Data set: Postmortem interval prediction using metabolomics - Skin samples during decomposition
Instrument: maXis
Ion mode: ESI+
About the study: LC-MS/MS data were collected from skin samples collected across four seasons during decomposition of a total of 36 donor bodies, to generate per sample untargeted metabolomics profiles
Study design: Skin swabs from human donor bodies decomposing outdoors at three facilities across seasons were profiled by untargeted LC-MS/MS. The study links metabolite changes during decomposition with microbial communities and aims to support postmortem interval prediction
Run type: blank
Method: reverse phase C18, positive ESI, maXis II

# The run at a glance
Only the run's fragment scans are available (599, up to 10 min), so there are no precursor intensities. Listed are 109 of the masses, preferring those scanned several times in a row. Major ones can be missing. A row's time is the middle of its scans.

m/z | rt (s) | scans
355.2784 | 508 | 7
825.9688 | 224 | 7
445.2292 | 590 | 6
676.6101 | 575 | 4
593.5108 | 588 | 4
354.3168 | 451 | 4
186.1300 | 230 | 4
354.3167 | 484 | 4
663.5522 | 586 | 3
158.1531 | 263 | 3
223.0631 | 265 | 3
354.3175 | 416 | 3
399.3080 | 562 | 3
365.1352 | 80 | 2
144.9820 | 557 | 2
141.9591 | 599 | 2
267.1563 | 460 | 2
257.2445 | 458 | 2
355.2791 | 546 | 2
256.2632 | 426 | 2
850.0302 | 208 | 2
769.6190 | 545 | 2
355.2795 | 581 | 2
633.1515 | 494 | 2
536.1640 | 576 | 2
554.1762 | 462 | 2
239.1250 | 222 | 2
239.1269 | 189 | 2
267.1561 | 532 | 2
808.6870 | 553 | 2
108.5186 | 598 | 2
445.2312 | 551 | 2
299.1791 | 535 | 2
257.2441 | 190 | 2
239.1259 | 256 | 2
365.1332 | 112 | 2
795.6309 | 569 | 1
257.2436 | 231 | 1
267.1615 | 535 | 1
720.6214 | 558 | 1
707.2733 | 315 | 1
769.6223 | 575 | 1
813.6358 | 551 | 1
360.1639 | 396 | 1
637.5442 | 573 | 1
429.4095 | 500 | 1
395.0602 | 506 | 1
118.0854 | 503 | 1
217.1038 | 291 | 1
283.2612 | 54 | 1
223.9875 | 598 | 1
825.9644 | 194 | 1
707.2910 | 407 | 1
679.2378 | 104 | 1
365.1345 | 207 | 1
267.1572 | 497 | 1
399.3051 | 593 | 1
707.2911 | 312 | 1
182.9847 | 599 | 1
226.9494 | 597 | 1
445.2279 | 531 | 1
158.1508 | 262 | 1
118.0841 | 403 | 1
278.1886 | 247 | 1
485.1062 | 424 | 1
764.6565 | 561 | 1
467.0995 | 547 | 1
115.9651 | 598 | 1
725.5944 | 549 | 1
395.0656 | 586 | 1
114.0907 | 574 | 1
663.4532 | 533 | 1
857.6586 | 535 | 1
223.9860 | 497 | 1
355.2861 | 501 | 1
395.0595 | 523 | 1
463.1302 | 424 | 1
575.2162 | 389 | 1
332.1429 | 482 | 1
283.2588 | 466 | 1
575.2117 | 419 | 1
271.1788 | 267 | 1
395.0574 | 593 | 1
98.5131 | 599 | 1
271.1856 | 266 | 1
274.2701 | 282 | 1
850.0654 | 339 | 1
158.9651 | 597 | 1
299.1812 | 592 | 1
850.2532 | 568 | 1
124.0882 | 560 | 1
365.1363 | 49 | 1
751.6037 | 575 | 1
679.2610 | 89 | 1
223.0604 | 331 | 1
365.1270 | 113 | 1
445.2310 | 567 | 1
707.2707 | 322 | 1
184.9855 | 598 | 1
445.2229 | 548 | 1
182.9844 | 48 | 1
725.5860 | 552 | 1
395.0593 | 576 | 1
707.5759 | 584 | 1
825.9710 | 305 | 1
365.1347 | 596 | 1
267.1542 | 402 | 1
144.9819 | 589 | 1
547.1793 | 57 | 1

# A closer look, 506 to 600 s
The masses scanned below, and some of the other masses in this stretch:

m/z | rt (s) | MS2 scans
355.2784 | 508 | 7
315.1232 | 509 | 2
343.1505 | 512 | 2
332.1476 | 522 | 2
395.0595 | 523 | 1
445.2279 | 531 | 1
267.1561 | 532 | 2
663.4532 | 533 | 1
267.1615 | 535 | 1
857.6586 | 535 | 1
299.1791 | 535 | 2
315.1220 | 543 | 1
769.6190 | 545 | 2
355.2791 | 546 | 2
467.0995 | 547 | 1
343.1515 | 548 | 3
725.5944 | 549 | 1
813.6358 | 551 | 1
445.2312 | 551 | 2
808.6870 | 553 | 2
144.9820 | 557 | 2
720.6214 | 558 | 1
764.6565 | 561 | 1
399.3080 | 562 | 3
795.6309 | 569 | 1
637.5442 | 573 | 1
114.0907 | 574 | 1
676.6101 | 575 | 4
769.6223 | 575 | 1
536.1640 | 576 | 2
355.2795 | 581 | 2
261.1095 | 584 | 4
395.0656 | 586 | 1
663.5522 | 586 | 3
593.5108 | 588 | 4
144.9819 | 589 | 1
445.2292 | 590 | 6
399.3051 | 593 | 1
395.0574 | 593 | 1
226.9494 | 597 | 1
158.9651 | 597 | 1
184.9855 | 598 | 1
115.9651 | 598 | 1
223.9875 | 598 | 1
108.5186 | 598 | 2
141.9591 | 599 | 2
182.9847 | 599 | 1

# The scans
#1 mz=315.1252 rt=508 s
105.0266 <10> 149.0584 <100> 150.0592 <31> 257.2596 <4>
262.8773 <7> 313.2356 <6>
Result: Likely Diethylene glycol dibenzoate, O=C(OCCOCCOC(=O)c1ccccc1)c1ccccc1 or a close isomer (C18H18O5, [M+H]+).
Fragment ions: m/z 149.0584 C9H9O2+ loss of C9H10O3
Candidates for C18H18O5 [M+H]+, with the chance of each: 44% Diethylene glycol dibenzoate, O=C(OCCOCCOC(=O)c1ccccc1)c1ccccc1; 56% something else

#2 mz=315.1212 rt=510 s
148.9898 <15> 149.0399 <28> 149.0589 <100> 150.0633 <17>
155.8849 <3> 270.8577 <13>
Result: Ion formula probably C18H19O5+.
Fragment ions: m/z 149.0589 C9H9O2+ loss of C9H10O3
Candidates for C18H18O5 [M+H]+, with the chance of each: 13% Diethylene glycol dibenzoate, O=C(OCCOCCOC(=O)c1ccccc1)c1ccccc1; 87% something else

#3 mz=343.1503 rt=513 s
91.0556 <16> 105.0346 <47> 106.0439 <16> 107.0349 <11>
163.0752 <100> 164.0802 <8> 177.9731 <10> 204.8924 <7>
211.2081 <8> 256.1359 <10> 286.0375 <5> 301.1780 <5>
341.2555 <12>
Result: Tentatively Di(propylene glycol) dibenzoate, CC(COCC(C)OC(=O)c1ccccc1)OC(=O)c1ccccc1 (C20H22O5, [M+H]+).
Fragment ions: m/z 91.0556 C7H7+; m/z 105.0346 C7H5O+; m/z 107.0349 C3H7O4+; m/z 163.0752 C10H11O2+ loss of C10H12O3
Candidates for C20H22O5 [M+H]+, with the chance of each: 52% Di(propylene glycol) dibenzoate, CC(COCC(C)OC(=O)c1ccccc1)OC(=O)c1ccccc1; 11% 3-(3-benzoyloxypropoxy)propyl benzoate, O=C(OCCCOCCCOC(=O)c1ccccc1)c1ccccc1; 9% 2-(2-benzoyloxypropoxy)propyl benzoate, CC(COC(=O)c1ccccc1)OCC(C)OC(=O)c1ccccc1; 28% something else

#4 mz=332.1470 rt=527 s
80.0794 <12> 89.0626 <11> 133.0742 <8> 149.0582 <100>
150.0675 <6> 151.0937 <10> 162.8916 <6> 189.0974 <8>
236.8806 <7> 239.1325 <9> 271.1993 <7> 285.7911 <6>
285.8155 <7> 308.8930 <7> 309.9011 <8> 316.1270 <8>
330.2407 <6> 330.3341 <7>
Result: Ion formula probably C18H22NO5+.
Fragment ions: m/z 149.0582 C9H9O2+ loss of C9H13NO3

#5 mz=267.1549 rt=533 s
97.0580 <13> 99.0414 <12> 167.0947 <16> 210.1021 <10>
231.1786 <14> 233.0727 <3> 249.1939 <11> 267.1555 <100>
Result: Ion formula probably C13H24NaO4+. This scan alone may not settle the call.

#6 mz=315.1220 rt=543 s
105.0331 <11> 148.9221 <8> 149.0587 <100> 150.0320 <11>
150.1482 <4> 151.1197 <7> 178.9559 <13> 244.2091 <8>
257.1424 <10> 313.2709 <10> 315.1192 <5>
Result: Likely Diethylene glycol dibenzoate, O=C(OCCOCCOC(=O)c1ccccc1)c1ccccc1 (C18H18O5, [M+H]+).
Fragment ions: m/z 105.0331 C7H5O+ benzoyl; m/z 149.0587 C9H9O2+ loss of C9H10O3; m/z 315.1192 C18H19O5+ precursor
Candidates for C18H18O5 [M+H]+, with the chance of each: 77% Diethylene glycol dibenzoate, O=C(OCCOCCOC(=O)c1ccccc1)c1ccccc1; 23% something else

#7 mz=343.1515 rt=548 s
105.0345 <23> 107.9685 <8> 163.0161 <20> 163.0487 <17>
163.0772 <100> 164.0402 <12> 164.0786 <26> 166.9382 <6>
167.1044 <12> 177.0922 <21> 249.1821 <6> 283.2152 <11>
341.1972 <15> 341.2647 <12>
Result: Tentatively Di(propylene glycol) dibenzoate, CC(COCC(C)OC(=O)c1ccccc1)OC(=O)c1ccccc1 (C20H22O5, [M+H]+). Class: Benzene and substituted derivatives. This scan alone may not settle the call.
Fragment ions: m/z 105.0345 C7H5O+; m/z 163.0772 C10H11O2+ loss of C10H12O3; m/z 177.0922 C11H13O2+ loss of C9H10O3
Candidates for C20H22O5 [M+H]+, with the chance of each: 57% Di(propylene glycol) dibenzoate, CC(COCC(C)OC(=O)c1ccccc1)OC(=O)c1ccccc1; 10% 2-(2-benzoyloxypropoxy)propyl benzoate, CC(COC(=O)c1ccccc1)OCC(C)OC(=O)c1ccccc1; 9% 3-(3-benzoyloxypropoxy)propyl benzoate, O=C(OCCCOCCCOC(=O)c1ccccc1)c1ccccc1; 8% 2-(1-benzoyloxypropan-2-yloxy)propyl benzoate, CC(COC(=O)c1ccccc1)OC(C)COC(=O)c1ccccc1; 16% something else

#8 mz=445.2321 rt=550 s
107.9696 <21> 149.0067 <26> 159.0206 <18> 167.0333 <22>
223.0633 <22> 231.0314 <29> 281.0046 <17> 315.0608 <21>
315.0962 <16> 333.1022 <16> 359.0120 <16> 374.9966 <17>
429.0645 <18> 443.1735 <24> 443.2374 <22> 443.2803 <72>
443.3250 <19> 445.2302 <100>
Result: Ion formula probably C20H39NaO7P+. This scan alone may not settle the call.

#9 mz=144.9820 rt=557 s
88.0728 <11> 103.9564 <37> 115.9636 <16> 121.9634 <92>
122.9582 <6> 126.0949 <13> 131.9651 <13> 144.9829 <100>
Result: Ion formula probably C5H2N2NaS+. This scan alone may not settle the call. Some main peaks are unassigned, so the spectrum may be mixed.

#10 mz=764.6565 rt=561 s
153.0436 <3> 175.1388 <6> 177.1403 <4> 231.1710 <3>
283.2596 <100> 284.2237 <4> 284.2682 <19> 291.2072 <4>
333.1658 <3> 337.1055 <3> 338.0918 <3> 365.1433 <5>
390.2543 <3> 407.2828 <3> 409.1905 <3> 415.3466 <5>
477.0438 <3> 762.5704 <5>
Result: Ion formula probably C43H90NO9+. This scan alone may not settle the call. Some main peaks are unassigned, so the spectrum may be mixed.

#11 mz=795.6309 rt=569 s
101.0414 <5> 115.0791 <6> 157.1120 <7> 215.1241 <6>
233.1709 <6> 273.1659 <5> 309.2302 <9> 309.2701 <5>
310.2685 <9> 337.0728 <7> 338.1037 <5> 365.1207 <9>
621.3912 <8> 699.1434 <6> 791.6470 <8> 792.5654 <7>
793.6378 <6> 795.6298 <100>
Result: Ion formula probably C45H88NaO9+. This ion alone may not settle the call.

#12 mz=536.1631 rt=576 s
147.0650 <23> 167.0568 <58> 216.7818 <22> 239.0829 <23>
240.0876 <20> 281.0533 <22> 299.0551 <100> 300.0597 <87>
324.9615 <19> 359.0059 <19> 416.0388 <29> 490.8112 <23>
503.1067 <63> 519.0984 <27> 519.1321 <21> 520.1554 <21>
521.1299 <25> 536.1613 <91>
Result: Reads as siloxane background ion. This scan alone may not settle the call.

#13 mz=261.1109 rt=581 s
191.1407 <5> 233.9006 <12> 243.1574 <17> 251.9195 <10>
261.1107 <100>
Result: The ion is C13H18NaO4+. This ion alone may not settle the call.

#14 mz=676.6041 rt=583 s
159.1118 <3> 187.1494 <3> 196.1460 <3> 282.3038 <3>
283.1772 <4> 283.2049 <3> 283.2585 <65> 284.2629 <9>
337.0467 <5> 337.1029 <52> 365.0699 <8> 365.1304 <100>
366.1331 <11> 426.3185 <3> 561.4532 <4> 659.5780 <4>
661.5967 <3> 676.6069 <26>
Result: Ion formula probably C39H82NO7+.

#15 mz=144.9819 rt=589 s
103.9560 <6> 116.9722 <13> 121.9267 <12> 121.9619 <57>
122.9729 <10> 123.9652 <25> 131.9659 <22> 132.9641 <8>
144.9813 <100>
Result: Reads as inorganic or metal-containing ion.

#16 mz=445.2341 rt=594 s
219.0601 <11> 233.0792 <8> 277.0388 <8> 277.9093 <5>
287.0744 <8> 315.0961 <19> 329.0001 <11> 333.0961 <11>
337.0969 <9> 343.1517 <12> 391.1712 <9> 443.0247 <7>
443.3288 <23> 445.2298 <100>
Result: Ion formula probably C20H39NaO7P+. This scan alone may not settle the call.

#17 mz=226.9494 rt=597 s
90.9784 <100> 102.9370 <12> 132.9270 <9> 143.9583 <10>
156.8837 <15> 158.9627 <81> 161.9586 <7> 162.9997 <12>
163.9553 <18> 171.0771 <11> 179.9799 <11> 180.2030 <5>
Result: Reads as salt cluster ion. This scan alone may not settle the call.

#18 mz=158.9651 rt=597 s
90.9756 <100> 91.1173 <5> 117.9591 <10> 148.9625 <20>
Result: Reads as salt cluster ion. This scan alone may not settle the call.

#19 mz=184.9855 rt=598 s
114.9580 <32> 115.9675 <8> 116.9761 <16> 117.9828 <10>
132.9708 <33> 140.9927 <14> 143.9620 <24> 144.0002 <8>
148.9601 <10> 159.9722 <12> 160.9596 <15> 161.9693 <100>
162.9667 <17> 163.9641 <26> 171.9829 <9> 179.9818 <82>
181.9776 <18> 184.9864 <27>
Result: Reads as inorganic or metal-containing ion.

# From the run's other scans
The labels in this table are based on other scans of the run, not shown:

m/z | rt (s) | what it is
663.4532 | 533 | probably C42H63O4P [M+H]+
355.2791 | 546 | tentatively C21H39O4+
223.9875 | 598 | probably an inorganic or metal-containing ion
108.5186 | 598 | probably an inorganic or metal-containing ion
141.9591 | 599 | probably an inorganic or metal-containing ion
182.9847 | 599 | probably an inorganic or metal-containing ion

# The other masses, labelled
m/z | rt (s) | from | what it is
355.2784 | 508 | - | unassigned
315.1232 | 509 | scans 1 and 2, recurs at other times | likely Diethylene glycol dibenzoate or an isomer, C18H18O5 [M+H]+, usually a lab contaminant (perhaps background, or a peak's tail)
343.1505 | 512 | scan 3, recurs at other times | tentatively Di(propylene glycol) dibenzoate, C20H22O5 [M+H]+, usually a lab contaminant (perhaps background, or a peak's tail)
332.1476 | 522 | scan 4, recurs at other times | tentatively C18H22NO5+ (perhaps background, or a peak's tail)
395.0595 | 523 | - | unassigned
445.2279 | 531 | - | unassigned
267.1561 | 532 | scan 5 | tentatively C13H24NaO4+
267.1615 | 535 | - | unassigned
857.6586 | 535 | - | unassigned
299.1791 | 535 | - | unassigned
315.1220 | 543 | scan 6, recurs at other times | likely Diethylene glycol dibenzoate, C18H18O5 [M+H]+, usually a lab contaminant (perhaps background, or a peak's tail)
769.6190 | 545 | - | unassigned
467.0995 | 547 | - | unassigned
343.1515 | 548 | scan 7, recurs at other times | tentatively Di(propylene glycol) dibenzoate, C20H22O5 [M+H]+, usually a lab contaminant (perhaps background, or a peak's tail)
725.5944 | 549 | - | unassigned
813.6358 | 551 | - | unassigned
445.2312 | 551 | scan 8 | tentatively C20H39NaO7P+
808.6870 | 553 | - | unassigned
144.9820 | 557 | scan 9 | tentatively C5H2N2NaS+ (the spectrum may be mixed)
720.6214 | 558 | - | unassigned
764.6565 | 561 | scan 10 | tentatively C43H90NO9+ (the spectrum may be mixed)
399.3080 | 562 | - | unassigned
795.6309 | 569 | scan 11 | tentatively C45H88NaO9+
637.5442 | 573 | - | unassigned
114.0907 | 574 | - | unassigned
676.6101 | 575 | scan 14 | tentatively C39H82NO7+
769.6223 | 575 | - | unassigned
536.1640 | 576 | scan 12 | probably a siloxane background ion
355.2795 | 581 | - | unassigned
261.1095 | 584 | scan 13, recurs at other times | probably C13H18NaO4+ (perhaps background, or a peak's tail)
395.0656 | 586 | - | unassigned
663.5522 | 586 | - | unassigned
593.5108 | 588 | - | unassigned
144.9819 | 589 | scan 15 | probably an inorganic or metal-containing ion
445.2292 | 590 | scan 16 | tentatively C20H39NaO7P+
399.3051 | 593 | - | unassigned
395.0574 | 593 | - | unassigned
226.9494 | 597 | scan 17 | probably a salt cluster ion
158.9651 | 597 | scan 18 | probably a salt cluster ion
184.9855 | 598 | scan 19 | probably an inorganic or metal-containing ion
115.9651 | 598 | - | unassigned